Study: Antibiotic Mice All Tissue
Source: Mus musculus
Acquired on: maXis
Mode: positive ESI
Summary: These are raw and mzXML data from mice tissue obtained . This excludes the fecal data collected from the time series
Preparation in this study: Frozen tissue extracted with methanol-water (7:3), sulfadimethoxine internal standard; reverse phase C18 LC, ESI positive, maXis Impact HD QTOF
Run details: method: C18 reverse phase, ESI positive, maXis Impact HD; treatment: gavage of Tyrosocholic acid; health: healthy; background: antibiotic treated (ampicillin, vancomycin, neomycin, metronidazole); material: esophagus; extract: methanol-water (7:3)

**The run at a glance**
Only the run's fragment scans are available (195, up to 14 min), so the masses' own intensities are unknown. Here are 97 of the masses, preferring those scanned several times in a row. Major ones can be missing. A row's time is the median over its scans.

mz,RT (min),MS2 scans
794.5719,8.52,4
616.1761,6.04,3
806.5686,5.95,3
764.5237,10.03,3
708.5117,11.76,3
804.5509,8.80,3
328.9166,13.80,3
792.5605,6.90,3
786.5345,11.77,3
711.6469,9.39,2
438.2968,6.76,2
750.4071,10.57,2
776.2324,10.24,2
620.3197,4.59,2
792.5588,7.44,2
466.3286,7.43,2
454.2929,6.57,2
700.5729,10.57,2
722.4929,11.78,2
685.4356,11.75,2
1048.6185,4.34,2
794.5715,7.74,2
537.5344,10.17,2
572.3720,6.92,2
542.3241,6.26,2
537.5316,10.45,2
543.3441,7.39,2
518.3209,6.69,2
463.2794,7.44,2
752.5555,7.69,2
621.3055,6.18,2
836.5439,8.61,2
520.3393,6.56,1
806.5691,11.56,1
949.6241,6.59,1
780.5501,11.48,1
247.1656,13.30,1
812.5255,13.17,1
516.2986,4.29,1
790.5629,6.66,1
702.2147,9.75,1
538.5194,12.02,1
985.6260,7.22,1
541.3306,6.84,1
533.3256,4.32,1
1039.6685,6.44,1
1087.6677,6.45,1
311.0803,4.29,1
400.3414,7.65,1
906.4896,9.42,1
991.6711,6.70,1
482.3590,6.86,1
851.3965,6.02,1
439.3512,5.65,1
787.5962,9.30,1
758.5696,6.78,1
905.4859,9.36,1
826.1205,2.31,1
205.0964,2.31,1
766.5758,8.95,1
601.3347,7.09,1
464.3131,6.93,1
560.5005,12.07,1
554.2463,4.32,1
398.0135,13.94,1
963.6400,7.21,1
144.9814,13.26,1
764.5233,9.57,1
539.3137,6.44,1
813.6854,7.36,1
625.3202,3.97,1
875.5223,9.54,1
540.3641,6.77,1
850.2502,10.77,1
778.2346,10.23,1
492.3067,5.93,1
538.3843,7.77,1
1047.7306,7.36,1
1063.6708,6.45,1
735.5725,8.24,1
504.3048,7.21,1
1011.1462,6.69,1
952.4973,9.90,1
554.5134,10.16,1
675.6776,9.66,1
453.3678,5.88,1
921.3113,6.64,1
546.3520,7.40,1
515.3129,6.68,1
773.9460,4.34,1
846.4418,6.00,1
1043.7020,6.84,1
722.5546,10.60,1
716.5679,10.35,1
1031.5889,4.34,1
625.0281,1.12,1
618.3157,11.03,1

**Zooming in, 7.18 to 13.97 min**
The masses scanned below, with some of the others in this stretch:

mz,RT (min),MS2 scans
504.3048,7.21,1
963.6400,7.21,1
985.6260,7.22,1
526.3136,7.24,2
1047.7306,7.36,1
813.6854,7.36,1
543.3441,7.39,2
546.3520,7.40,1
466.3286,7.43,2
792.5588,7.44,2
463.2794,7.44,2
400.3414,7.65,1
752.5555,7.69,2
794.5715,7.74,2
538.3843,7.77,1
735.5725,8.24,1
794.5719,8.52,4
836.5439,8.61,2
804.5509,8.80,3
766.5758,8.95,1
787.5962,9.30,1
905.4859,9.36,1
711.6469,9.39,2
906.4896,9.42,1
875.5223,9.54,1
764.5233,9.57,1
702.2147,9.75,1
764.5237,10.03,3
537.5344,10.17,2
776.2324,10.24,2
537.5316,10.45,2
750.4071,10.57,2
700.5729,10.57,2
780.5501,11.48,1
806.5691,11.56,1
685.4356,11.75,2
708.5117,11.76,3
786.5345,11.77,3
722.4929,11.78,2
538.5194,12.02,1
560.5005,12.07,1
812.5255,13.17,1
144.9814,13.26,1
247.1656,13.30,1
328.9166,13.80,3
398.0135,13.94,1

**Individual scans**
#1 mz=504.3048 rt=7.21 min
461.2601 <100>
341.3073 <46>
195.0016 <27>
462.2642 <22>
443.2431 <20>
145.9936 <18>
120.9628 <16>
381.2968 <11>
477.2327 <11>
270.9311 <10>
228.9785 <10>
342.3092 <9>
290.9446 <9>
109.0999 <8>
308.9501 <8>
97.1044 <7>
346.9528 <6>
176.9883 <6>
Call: Ion formula C23H48NNaO7P+; adduct and structure open. A better scan would help confirm this.

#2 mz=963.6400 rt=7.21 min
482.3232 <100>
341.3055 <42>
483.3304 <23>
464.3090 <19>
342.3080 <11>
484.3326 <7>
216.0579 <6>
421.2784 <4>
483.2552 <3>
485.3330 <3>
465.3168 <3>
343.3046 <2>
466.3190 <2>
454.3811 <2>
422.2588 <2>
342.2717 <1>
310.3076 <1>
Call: Ion formula C46H97N2O14P2+; adduct and structure open. Class: Glycerophospholipids.

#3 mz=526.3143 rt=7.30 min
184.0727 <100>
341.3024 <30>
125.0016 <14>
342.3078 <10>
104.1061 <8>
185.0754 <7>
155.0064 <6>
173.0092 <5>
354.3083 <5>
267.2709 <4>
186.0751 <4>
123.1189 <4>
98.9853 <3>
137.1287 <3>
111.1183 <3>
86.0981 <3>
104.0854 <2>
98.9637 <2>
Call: A weak lead: LPS 18:0, C24H48NO9P, [M+H]+.
Annotated peaks:
341.3024: C21H41O3+
104.1061: C5H14NO+

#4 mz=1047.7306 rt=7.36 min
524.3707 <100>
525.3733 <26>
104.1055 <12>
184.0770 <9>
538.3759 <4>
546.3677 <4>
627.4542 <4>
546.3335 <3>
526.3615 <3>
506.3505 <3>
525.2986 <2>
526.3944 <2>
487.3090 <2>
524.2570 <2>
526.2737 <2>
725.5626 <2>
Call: Ion formula C52H109N2O14P2+; adduct and structure open. Much of the strong signal is not assigned to this ion.

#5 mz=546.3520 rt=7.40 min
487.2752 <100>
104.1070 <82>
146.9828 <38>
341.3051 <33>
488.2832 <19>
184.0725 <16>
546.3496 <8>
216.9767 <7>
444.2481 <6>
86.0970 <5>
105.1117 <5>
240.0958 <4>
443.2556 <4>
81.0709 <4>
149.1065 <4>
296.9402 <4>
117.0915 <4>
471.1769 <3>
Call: C26H54NO7P, seen as [M+Na]+: LPC 18:0. (lysophosphatidylcholine).
Annotated peaks:
546.3496: C26H54NNaO7P+ precursor
487.2752: C23H45NaO7P+
341.3051: C21H41O3+
146.9828: C4H4O4P+
104.1070: C5H14NO+

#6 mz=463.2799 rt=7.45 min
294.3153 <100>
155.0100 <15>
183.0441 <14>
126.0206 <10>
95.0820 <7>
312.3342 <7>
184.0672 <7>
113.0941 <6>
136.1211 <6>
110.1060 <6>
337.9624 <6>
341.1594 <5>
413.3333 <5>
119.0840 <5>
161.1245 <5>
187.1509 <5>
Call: Ion formula probably C23H44O7P+. A better scan would help confirm this.

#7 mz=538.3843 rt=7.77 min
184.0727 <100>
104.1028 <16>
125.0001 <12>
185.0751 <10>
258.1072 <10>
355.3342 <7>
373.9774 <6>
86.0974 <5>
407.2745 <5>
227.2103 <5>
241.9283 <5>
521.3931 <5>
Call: Probably LPC 19:0, C27H56NO7P, as [M+H]+. A better scan would help confirm this.
Annotated peaks:
355.3342: C26H43+
258.1072: C8H21NO6P+
125.0001: C2H6O4P+

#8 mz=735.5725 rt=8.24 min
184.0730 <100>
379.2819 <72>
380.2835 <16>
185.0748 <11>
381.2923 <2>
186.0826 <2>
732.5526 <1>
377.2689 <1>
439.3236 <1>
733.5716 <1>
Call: Candidate ion formulas, none certain: C39H79N2O10+ 0.10.

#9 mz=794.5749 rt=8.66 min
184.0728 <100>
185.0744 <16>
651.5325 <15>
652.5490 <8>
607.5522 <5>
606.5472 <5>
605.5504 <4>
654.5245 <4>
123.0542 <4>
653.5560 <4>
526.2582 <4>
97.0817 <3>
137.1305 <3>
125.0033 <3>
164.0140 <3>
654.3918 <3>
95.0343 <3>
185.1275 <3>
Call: Likely formula C45H80NO8P ([M+H]+, ion C45H81NO8P+). Class: Glycerophospholipids. A better scan would help confirm this.
Annotated peaks:
605.5504: C39H73O4+

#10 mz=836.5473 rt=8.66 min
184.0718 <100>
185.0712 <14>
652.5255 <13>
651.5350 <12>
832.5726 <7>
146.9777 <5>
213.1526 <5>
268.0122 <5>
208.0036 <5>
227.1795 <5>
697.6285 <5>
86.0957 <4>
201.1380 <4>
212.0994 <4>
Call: Likely formula C46H78NO10P ([M+H]+, ion C46H79NO10P+). Class: Glycerophospholipids.
Annotated peaks:
227.1795: C17H23+
86.0957: C5H12N+

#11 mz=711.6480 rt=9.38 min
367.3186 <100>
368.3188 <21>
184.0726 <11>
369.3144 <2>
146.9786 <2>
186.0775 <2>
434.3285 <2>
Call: Ion formula probably C42H88NaO6+.

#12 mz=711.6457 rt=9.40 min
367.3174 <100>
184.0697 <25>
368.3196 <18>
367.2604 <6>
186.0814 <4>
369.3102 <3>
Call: Ion formula probably C42H88NaO6+.

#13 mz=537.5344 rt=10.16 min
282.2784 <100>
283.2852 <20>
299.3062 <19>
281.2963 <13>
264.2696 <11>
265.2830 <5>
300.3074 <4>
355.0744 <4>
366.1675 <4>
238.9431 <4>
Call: Tentatively N-[2-(hexadecanoylamino)ethyl]hexadecanamide, CCCCCCCCCCCCCCCC(=O)NCCNC(=O)CCCCCCCCCCCCCCC or a related isomer (C34H68N2O2, [M+H]+). Class: Fatty Acyls.
Annotated peaks:
299.3062: C18H39N2O+
282.2784: C18H36NO+
264.2696: C18H34N+

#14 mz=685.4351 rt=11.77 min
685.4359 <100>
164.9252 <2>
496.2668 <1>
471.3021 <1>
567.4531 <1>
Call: Likely formula C42H63O4P ([M+Na]+, ion C42H63NaO4P+). This ion alone may not settle the call.
Annotated peaks:
685.4359: C42H63NaO4P+ precursor
496.2668: C28H42NaO4P+•
471.3021: C29H44O3P+

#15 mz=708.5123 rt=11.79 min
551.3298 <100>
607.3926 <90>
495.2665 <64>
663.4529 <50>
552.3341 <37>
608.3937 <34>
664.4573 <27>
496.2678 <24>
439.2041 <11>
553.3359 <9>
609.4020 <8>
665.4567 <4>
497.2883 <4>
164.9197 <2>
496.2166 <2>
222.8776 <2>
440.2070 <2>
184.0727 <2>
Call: Candidate ion formulas, none certain: C37H75NO9P+ 0.17. Mass differences fit C2H7N to 663.4529.

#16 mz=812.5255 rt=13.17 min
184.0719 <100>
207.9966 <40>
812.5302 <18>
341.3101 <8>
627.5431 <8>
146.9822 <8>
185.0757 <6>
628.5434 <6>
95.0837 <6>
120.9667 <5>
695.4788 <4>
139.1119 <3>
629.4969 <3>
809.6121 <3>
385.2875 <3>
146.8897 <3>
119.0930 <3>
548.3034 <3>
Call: Ion formula probably C47H75NO8P+. Class: Glycerophospholipids. A better scan would help confirm this.
Annotated peaks:
628.5434: C44H70NO+
627.5431: C45H71O+

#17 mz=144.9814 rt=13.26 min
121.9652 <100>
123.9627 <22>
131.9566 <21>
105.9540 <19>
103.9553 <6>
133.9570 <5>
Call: Reads as inorganic or metal-containing ion.

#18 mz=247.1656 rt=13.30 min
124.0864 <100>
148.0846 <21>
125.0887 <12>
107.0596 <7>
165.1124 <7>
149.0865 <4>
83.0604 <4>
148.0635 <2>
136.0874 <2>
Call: Ion formula probably C12H19N6+.
Annotated peaks:
165.1124: C8H13N4+
124.0864: C6H10N3+
107.0596: C6H7N2+
83.0604: C4H7N2+

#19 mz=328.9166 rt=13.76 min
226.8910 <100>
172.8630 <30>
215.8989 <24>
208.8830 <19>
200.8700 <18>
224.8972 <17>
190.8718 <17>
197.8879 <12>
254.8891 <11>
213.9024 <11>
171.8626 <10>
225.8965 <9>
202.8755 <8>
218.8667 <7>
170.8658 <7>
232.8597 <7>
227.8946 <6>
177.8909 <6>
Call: Reads as inorganic or metal-containing ion.

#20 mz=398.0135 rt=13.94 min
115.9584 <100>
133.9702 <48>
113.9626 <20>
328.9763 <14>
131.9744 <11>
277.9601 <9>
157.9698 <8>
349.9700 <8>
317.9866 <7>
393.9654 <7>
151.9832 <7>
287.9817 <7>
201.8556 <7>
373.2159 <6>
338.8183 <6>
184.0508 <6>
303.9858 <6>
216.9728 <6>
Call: Reads as inorganic or metal-containing ion. A better scan would help confirm this.

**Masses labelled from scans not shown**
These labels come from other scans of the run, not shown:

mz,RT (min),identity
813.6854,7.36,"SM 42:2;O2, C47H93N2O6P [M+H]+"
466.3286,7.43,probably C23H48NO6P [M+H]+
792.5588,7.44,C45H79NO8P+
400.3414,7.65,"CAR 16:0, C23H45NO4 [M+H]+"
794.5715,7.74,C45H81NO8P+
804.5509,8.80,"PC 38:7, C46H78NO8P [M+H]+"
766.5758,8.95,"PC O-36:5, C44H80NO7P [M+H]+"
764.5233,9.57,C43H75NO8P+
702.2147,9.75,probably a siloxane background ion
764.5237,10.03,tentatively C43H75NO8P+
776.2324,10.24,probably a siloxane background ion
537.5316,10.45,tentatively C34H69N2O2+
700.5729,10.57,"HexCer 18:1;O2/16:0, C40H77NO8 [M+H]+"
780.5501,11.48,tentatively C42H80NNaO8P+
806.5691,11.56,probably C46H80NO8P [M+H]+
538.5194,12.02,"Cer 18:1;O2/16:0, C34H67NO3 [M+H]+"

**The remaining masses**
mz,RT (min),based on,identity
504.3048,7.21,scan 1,probably C23H48NNaO7P+
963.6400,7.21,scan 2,C46H97N2O14P2+
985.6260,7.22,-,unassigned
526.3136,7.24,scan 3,"tentatively LPS 18:0, C24H48NO9P [M+H]+"
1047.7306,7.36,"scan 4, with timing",probably [2M+H]+ of the molecule that gives 546.3520 (putatively LPC 18:0)
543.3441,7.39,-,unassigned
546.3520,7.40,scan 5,"putatively LPC 18:0, C26H54NO7P [M+Na]+"
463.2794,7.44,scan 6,tentatively C23H44O7P+
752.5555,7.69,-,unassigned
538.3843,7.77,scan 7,"likely LPC 19:0, C27H56NO7P [M+H]+"
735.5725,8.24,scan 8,unassigned
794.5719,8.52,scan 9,probably C45H80NO8P [M+H]+
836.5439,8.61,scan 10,probably C46H78NO10P [M+H]+
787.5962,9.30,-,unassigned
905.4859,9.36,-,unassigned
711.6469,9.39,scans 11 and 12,tentatively C42H88NaO6+
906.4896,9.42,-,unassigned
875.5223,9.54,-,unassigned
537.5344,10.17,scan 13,"tentatively N-[2-(hexadecanoylamino)ethyl]hexadecanamide or an isomer, C34H68N2O2 [M+H]+, usually a lab contaminant"
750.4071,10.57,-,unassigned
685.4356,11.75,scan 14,probably C42H63O4P [M+Na]+
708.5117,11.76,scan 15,unassigned
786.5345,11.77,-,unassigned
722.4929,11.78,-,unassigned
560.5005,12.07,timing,probably [M+Na]+ of the molecule that gives 538.5194 (Cer 18:1;O2/16:0)
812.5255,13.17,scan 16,tentatively C47H75NO8P+
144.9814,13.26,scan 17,probably an inorganic or metal-containing ion
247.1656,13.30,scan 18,tentatively C12H19N6+
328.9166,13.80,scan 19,probably an inorganic or metal-containing ion
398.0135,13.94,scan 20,probably an inorganic or metal-containing ion

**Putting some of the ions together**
- At 7.40 min, 2 masses probably come from one molecule, putatively LPC 18:0 (C26H54NO7P): 546.3520 [M+Na]+ and 1047.7306 [2M+H]+.
- At 12.02 min, 2 masses probably come from one molecule, Cer 18:1;O2/16:0 (C34H67NO3): 538.5194 [M+H]+ and 560.5005 [M+Na]+.